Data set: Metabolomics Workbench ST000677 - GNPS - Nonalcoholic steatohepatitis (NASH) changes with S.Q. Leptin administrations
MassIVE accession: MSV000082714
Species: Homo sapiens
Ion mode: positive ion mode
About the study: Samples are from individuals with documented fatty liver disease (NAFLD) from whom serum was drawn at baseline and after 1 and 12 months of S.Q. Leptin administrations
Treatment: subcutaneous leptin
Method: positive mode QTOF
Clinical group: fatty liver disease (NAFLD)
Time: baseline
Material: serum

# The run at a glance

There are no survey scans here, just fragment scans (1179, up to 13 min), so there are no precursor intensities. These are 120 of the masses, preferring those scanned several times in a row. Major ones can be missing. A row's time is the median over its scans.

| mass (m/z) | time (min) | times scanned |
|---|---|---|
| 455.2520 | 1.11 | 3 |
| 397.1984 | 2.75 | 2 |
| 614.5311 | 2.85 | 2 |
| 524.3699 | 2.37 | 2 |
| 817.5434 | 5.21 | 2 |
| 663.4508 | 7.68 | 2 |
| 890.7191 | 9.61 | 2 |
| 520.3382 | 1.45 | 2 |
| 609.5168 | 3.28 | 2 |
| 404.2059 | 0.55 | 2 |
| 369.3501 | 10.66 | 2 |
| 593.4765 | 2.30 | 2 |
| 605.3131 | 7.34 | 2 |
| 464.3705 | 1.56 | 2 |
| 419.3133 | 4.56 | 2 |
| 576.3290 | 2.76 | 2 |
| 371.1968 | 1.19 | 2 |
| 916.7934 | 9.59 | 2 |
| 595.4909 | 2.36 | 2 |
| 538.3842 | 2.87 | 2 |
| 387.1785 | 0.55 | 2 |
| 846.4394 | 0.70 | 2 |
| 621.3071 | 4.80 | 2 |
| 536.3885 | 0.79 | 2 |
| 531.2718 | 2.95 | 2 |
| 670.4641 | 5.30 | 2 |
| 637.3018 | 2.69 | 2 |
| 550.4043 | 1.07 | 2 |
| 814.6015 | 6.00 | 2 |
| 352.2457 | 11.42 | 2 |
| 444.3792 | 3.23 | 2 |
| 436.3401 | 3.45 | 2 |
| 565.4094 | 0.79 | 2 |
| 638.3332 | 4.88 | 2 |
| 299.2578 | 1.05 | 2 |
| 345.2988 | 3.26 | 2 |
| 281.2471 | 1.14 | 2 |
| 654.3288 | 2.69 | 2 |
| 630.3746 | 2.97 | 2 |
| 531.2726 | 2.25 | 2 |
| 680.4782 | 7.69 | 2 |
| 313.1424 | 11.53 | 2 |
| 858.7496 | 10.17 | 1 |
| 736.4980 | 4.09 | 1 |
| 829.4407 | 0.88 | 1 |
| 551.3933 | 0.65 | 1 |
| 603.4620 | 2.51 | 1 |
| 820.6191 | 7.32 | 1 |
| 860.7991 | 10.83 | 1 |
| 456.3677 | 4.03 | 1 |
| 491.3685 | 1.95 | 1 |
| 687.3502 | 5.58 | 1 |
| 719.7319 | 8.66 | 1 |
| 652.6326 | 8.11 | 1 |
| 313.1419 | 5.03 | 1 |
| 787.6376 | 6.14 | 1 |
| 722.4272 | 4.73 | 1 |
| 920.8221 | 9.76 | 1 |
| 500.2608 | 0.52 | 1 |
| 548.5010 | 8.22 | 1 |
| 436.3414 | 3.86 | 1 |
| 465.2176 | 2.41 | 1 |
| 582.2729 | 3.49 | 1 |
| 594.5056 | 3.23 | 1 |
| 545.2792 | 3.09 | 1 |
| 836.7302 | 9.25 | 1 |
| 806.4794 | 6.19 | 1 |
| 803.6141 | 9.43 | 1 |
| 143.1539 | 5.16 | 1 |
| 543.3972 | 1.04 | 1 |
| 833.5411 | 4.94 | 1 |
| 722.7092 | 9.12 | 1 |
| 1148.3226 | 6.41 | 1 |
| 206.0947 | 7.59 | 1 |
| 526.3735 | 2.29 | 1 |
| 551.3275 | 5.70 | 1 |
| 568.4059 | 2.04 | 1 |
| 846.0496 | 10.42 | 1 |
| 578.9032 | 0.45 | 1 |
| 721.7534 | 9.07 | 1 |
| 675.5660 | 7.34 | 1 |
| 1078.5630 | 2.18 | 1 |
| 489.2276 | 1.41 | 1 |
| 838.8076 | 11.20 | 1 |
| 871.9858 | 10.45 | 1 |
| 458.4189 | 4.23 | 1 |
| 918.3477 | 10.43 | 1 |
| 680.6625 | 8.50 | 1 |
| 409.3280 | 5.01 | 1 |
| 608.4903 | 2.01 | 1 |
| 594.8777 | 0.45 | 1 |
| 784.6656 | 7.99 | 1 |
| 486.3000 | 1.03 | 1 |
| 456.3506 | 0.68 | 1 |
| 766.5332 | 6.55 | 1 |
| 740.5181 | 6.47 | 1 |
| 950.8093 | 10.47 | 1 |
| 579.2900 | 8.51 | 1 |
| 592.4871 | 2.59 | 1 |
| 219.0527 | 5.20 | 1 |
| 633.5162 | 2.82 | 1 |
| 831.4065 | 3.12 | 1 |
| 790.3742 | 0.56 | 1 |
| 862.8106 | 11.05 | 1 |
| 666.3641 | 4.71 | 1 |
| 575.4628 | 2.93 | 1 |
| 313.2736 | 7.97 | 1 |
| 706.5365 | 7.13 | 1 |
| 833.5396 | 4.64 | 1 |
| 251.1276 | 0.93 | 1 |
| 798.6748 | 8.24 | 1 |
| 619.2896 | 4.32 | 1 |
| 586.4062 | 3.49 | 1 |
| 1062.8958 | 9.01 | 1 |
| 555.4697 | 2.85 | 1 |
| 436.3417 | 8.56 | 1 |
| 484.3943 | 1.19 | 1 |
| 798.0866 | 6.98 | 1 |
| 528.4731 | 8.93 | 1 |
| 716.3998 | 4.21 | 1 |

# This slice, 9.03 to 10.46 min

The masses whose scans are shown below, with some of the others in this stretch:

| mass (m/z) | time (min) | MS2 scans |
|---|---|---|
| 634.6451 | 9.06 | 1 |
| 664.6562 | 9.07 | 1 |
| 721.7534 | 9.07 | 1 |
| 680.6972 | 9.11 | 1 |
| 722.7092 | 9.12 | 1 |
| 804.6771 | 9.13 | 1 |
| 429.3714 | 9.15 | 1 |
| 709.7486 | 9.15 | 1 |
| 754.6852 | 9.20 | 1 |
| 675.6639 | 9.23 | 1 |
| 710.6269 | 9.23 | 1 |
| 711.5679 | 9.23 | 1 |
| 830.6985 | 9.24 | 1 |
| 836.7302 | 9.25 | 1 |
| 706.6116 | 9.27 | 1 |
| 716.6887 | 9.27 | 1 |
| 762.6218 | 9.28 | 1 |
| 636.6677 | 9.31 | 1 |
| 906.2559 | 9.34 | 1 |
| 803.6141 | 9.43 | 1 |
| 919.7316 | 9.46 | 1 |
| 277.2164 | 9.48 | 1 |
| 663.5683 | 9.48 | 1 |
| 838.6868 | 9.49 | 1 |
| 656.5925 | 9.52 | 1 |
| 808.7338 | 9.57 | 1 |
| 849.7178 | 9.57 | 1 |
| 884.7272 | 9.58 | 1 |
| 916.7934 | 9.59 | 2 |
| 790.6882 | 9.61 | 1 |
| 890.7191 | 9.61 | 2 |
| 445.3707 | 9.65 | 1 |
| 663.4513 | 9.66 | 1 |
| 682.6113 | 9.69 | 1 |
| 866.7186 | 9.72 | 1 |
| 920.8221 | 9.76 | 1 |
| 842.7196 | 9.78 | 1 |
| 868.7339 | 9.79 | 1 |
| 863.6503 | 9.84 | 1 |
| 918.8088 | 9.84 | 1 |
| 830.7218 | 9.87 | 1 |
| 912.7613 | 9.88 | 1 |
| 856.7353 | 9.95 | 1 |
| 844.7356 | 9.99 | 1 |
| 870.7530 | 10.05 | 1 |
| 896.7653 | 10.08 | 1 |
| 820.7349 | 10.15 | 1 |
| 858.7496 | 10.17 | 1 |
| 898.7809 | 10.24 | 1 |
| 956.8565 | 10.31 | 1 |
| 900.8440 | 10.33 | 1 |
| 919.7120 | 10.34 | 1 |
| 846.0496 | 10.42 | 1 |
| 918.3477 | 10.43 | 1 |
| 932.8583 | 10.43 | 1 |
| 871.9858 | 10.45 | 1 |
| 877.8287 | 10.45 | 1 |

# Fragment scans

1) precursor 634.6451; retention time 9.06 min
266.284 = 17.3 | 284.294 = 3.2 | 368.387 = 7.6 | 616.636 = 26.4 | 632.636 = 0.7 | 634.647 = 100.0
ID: Ion formula C42H84NO2+; adduct and structure open. Estimated probability 1.00.
Fragment ions:
- 266.284 = C18H36N+
- 284.294 = C18H38NO+
- 368.387 = C24H50NO+
- 616.636 = C42H82NO+
- 634.647 = C42H84NO2+ precursor

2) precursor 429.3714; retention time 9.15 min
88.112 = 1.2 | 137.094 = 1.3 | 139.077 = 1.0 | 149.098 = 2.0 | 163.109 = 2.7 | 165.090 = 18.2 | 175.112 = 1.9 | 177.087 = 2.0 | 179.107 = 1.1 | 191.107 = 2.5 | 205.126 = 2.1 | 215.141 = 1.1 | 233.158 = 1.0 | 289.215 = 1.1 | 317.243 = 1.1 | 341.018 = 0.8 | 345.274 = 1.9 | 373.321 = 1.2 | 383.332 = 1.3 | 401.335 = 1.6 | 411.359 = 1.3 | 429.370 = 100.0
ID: Ranked ion formulas (unconfirmed): C29H49O2+, score 0.87. Under C29H49O2+: fragment formulas: 411.359 C29H47O+, 383.332 C27H43O+, 289.215 C19H29O2+, 191.107 C12H15O2+, 179.107 C11H15O2+, 175.112 C12H15O+, 165.090 C10H13O2+. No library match.

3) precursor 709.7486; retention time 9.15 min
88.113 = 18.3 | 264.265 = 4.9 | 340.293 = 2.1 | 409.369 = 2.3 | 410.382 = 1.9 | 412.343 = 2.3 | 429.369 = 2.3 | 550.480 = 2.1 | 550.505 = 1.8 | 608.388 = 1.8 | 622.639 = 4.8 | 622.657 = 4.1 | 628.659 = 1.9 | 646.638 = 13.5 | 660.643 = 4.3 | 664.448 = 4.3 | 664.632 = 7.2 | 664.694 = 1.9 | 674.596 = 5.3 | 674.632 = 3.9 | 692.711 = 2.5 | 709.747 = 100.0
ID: Mass differences fit C2H7N to 664.694. By mass alone: 88.113 C5H14N+. No confident formula. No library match.

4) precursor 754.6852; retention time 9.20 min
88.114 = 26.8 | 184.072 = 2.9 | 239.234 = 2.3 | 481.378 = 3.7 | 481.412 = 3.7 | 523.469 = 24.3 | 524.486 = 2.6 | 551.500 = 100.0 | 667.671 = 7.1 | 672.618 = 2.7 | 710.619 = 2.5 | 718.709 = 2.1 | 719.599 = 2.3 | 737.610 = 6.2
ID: Likely formula C46H88O6 ([M+NH4]+, ion C46H92NO6+). Estimated probability 0.96.
Fragment ions:
- 523.469 = C33H63O4+
- 551.500 = C35H67O4+

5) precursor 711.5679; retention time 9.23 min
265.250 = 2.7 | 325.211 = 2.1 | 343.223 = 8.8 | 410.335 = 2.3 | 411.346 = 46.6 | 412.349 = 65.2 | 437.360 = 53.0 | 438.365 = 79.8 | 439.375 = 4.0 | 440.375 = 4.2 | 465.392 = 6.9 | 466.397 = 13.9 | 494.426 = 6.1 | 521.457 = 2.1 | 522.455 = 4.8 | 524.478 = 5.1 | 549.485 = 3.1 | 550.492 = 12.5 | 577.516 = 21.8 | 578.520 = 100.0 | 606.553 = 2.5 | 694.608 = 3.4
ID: Tentative composition C47H76NaO3+. Another ion of the same compound would help confirm this. Some main peaks are unassigned, so the spectrum may be mixed.

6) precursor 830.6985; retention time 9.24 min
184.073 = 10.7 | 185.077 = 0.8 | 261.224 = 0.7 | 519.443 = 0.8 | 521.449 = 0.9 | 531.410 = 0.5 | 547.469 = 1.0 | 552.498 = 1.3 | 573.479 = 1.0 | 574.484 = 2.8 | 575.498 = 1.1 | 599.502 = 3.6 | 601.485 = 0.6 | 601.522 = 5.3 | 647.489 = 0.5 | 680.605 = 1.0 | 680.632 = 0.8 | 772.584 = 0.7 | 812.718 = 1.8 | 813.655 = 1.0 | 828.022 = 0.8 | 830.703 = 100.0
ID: Level 3: PC O-40:1 | C48H96NO7P | [M+H]+. Sum composition; the individual chains are not resolved.
Fragment ions:
- 184.073 = C5H15NO4P+
- 552.498 = C34H66NO4+
- 680.605 = C42H83NO3P+
- 680.632 = C46H82NO2+
- 830.703 = C48H97NO7P+ precursor

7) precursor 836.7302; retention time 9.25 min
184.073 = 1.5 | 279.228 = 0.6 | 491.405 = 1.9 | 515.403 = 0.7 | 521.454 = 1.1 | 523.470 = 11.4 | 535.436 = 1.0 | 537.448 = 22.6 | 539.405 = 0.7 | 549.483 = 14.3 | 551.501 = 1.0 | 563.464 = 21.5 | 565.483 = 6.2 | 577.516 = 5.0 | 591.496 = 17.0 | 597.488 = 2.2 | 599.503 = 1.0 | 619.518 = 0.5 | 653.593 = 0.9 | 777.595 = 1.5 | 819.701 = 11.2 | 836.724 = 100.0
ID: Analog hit: TG 47:1 | [M+NH4]+ | delta +27.9949 | +CO. Likely C51H94O7, observed as [M+NH4]+. The scaffold is a hypothesis.
Fragment ions:
- 521.454 = C33H61O4+
- 523.470 = C33H63O4+
- 535.436 = C33H59O5+
- 537.448 = C33H61O5+
- 549.483 = C35H65O4+
- 551.501 = C35H67O4+
- 563.464 = C35H63O5+
- 565.483 = C35H65O5+
- 577.516 = C37H69O4+
- 591.496 = C37H67O5+
- 836.724 = C51H98NO7+ precursor

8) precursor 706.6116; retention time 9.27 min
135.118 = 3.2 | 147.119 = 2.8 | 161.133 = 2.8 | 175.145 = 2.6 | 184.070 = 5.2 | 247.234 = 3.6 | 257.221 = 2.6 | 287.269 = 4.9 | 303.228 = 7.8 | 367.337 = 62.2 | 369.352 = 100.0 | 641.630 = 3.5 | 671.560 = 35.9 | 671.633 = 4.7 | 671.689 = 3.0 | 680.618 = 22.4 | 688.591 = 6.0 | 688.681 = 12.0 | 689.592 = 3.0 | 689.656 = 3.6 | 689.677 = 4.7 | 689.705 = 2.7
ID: Lipid CE 20:4;O (C47H76O3, [M+NH4]+); chains and positions are not fixed. A better scan would help confirm this. Estimated probability 0.92.
Fragment ions:
- 367.337 = C27H43+
- 369.352 = C27H45+

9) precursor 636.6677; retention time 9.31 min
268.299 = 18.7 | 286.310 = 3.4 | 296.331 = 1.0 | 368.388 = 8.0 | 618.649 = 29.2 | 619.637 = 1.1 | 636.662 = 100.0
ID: Tentatively N-[(2S,3R)-3-hydroxyoctadecan-2-yl]tetracosanamide, CCCCCCCCCCCCCCCCCCCCCCCC(=O)NC(C)C(O)CCCCCCCCCCCCCCC or a related isomer (C42H85NO2, [M+H]+). Estimated probability 0.53.
Fragment ions:
- 268.299 = C18H38N+
- 286.310 = C18H40NO+
- 368.388 = C24H50NO+
- 618.649 = C42H84NO+
- 636.662 = C42H86NO2+ precursor

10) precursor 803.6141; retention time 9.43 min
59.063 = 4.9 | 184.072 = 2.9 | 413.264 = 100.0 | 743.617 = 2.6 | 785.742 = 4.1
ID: Tentative composition C50H84NaO6+.
Fragment ions:
- 413.264 = C24H38NaO4+

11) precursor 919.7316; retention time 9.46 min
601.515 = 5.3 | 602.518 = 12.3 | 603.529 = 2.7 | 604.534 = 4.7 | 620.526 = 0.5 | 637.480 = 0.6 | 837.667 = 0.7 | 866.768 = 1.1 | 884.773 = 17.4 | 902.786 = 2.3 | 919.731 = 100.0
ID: Ion formula C57H100NaO7+; adduct and structure open. Another ion of the same compound would help confirm this.

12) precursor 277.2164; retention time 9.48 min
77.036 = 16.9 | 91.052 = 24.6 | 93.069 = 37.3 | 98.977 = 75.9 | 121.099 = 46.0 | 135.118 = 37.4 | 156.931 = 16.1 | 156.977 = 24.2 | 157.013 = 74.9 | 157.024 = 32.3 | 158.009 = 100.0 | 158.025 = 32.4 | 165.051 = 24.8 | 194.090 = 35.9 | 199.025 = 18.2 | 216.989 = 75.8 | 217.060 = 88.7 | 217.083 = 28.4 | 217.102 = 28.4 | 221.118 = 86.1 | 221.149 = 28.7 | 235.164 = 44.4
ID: By mass alone: 135.118 C10H15+. No confident formula. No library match.

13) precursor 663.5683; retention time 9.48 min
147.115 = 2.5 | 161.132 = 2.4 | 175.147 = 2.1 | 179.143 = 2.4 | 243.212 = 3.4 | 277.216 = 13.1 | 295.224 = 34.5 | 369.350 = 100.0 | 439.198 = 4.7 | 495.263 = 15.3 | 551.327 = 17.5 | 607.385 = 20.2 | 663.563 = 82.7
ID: Ranked ion formulas (unconfirmed): C45H75O3+, score 0.35. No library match.

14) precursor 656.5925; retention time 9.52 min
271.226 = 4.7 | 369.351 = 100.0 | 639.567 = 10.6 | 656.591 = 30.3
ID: Likely formula C43H74O3 ([M+NH4]+, ion C43H78NO3+). Estimated probability 0.76.
Fragment ions:
- 271.226 = C16H31O3+
- 369.351 = C27H45+
- 639.567 = C43H75O3+
- 656.591 = C43H78NO3+ precursor

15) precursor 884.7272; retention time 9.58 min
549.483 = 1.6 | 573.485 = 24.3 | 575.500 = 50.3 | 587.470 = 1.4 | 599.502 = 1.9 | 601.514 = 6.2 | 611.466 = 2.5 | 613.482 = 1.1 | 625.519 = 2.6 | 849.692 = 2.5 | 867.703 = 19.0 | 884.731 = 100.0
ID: Tentative composition C55H98NO7+.
Fragment ions:
- 573.485 = C37H65O4+
- 575.500 = C37H67O4+
- 601.514 = C39H69O4+
- 611.466 = C39H63O5+
- 625.519 = C41H69O4+
- 849.692 = C55H93O6+
- 867.703 = C55H95O7+
- 884.731 = C55H98NO7+ precursor

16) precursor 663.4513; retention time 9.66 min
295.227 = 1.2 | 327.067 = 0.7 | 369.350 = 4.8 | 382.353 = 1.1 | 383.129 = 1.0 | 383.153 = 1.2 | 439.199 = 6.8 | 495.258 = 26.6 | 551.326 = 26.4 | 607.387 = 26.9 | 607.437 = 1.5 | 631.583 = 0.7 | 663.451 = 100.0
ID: Likely Tris(2,4-di-tert-butylphenyl)phosphate, CC(C)(C)c1ccc(OP(=O)(Oc2ccc(C(C)(C)C)cc2C(C)(C)C)Oc2ccc(C(C)(C)C)cc2C(C)(C)C)c(C(C)(C)C)c1 or a close isomer (C42H63O4P, [M+H]+). Estimated probability 0.74.
Fragment ions:
- 369.350 = C27H45+
- 439.199 = C26H32O4P+
- 551.326 = C34H48O4P+
- 607.387 = C38H56O4P+
- 663.451 = C42H64O4P+ precursor
Chance of each structure for C42H63O4P [M+H]+:
- Tris(2,4-di-tert-butylphenyl)phosphate, CC(C)(C)c1ccc(OP(=O)(Oc2ccc(C(C)(C)C)cc2C(C)(C)C)Oc2ccc(C(C)(C)C)cc2C(C)(C)C)c(C(C)(C)C)c1 (0.39)
- tris(3,5-ditert-butylphenyl) phosphate, CC(C)(C)c1cc(OP(=O)(Oc2cc(C(C)(C)C)cc(C(C)(C)C)c2)Oc2cc(C(C)(C)C)cc(C(C)(C)C)c2)cc(C(C)(C)C)c1 (0.04)
- not listed (0.57)

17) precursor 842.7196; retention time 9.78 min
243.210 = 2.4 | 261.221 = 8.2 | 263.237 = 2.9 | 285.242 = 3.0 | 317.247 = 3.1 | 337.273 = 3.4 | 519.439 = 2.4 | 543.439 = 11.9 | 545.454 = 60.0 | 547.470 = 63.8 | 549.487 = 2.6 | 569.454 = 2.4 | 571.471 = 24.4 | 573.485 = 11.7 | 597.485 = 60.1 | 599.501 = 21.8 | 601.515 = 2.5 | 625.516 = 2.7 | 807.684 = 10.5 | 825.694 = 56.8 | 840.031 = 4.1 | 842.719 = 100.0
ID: [M+NH4]+ of TG 50:5, C53H92O6 (rule-based lipid annotation).
Fragment ions:
- 261.221 = C18H29O+
- 263.237 = C18H31O+
- 285.242 = C17H33O3+
- 317.247 = C21H33O2+
- 337.273 = C21H37O3+
- 543.439 = C35H59O4+
- 545.454 = C35H61O4+
- 547.470 = C35H63O4+
- 549.487 = C35H65O4+
- 571.471 = C37H63O4+
- 573.485 = C37H65O4+
- 597.485 = C39H65O4+
- 599.501 = C39H67O4+
- 625.516 = C41H69O4+
- 807.684 = C53H91O5+
- 825.694 = C53H93O6+
- 842.719 = C53H96NO6+ precursor

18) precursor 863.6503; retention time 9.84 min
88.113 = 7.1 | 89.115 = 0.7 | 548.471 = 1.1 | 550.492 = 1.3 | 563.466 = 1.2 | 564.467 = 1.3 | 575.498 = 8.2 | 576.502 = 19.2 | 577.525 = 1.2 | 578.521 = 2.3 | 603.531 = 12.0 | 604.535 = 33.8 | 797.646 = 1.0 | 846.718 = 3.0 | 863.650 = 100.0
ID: Appears at about the same time as scan 17, and the two masses fit one molecule, C53H92O6, as [M+NH4]+ there and [M+K]+ here. So this ion is probably C53H92KO6+.

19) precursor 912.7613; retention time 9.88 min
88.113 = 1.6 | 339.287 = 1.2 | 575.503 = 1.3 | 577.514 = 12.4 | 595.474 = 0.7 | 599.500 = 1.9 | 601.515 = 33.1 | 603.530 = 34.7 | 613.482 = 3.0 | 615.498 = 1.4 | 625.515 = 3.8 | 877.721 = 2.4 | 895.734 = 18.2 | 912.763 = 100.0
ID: Tentative composition C57H102NO7+.
Fragment ions:
- 577.514 = C37H69O4+
- 599.500 = C39H67O4+
- 601.515 = C39H69O4+
- 603.530 = C39H71O4+
- 613.482 = C39H65O5+
- 625.515 = C41H69O4+
- 877.721 = C57H97O6+
- 895.734 = C57H99O7+
- 912.763 = C57H102NO7+ precursor

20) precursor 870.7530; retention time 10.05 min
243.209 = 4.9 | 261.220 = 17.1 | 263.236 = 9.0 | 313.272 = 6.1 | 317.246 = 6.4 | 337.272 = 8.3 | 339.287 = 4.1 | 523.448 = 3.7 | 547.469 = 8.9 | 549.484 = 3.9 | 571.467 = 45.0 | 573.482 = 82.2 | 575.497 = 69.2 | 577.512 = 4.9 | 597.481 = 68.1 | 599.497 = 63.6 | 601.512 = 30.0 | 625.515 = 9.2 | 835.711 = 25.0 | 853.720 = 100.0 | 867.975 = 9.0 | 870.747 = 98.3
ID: Ion formula C55H100NO6+; adduct and structure open. A better scan would help confirm this.

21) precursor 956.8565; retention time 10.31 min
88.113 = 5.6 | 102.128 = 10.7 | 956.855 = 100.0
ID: Tentative composition C61H114NO6+. A better scan would help confirm this. Estimated probability 0.86.

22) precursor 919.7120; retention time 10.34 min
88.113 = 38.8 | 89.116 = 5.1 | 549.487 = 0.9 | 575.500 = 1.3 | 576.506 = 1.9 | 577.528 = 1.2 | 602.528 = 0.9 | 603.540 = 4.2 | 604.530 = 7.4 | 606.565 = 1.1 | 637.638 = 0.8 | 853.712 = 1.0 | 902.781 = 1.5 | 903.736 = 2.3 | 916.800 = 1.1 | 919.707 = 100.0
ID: Tentative composition C57H100KO6+. Another ion of the same compound would help confirm this.

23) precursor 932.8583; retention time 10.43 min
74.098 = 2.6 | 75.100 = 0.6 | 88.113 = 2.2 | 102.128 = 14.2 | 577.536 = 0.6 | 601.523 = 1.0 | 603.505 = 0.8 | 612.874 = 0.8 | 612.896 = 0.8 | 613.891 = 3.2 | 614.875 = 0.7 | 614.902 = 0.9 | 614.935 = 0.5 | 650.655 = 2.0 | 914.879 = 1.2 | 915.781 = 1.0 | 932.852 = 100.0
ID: By mass alone: 102.128 C6H16N+, 88.113 C5H14N+, 74.098 C4H12N+. No confident formula. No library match.

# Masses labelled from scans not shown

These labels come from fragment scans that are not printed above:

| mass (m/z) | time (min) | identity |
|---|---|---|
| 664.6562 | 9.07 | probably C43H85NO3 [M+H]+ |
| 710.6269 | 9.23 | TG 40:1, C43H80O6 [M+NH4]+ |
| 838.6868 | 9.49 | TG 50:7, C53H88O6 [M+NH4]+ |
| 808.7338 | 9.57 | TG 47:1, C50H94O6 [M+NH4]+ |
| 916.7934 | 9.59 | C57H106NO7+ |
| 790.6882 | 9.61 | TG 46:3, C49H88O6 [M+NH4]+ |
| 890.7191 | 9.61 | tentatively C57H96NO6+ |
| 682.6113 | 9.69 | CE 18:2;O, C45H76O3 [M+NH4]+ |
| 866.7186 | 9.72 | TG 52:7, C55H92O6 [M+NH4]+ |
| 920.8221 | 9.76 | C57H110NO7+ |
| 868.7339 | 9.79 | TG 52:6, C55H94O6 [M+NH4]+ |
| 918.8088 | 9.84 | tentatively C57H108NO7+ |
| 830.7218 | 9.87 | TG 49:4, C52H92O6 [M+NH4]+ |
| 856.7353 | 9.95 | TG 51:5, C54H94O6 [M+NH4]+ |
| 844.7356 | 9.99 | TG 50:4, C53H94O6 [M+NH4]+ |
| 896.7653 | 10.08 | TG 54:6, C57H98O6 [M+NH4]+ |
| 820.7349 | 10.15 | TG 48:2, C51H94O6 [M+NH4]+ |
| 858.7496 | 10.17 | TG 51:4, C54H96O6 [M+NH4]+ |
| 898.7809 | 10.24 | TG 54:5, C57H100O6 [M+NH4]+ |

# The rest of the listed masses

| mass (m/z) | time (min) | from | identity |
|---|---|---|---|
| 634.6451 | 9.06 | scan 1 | C42H84NO2+ |
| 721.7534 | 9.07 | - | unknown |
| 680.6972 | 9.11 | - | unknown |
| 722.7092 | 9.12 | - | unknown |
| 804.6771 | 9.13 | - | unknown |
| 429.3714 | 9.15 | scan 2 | unknown |
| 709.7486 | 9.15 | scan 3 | unknown |
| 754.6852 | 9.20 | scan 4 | probably C46H88O6 [M+NH4]+ |
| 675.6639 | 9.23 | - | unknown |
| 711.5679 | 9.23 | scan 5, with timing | probably [M+Na]+ of the molecule that gives 706.6116 (likely CE 20:4;O) |
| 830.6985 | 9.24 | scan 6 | PC O-40:1, C48H96NO7P [M+H]+ |
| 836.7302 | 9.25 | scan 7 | probably C51H94O7 [M+NH4]+ |
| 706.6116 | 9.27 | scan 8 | likely CE 20:4;O, C47H76O3 [M+NH4]+ |
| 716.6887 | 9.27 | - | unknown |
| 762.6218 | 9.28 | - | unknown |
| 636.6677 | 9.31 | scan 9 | tentatively N-[(2S,3R)-3-hydroxyoctadecan-2-yl]tetracosanamide or an isomer, C42H85NO2 [M+H]+ |
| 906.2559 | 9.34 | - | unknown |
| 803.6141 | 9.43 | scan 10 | tentatively C50H84NaO6+ |
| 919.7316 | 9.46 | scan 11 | probably C57H100NaO7+ |
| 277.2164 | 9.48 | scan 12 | unknown |
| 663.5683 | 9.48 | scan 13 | unknown |
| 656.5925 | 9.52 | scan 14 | probably C43H74O3 [M+NH4]+ |
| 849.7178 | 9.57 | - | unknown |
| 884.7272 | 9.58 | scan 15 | tentatively C55H98NO7+ |
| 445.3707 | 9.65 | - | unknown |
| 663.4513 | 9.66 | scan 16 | likely Tris(2,4-di-tert-butylphenyl)phosphate or an isomer, C42H63O4P [M+H]+, usually a lab contaminant |
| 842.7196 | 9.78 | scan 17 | TG 50:5, C53H92O6 [M+NH4]+ |
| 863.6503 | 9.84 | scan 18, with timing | probably [M+K]+ of the molecule that gives 842.7196 (TG 50:5) |
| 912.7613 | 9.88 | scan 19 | tentatively C57H102NO7+ |
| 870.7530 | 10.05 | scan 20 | probably C55H100NO6+ |
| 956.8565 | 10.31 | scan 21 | tentatively C61H114NO6+ |
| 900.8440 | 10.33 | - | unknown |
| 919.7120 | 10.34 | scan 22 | tentatively C57H100KO6+ |
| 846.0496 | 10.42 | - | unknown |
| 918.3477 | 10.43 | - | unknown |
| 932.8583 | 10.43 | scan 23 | unknown |
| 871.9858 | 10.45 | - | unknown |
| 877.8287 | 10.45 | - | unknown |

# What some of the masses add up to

- At 9.27 min, 2 masses probably come from one molecule, likely CE 20:4;O (C47H76O3): 706.6116 [M+NH4]+ and 711.5679 [M+Na]+.
- At 9.78 min, 2 masses probably come from one molecule, TG 50:5 (C53H92O6): 842.7196 [M+NH4]+ and 863.6503 [M+K]+.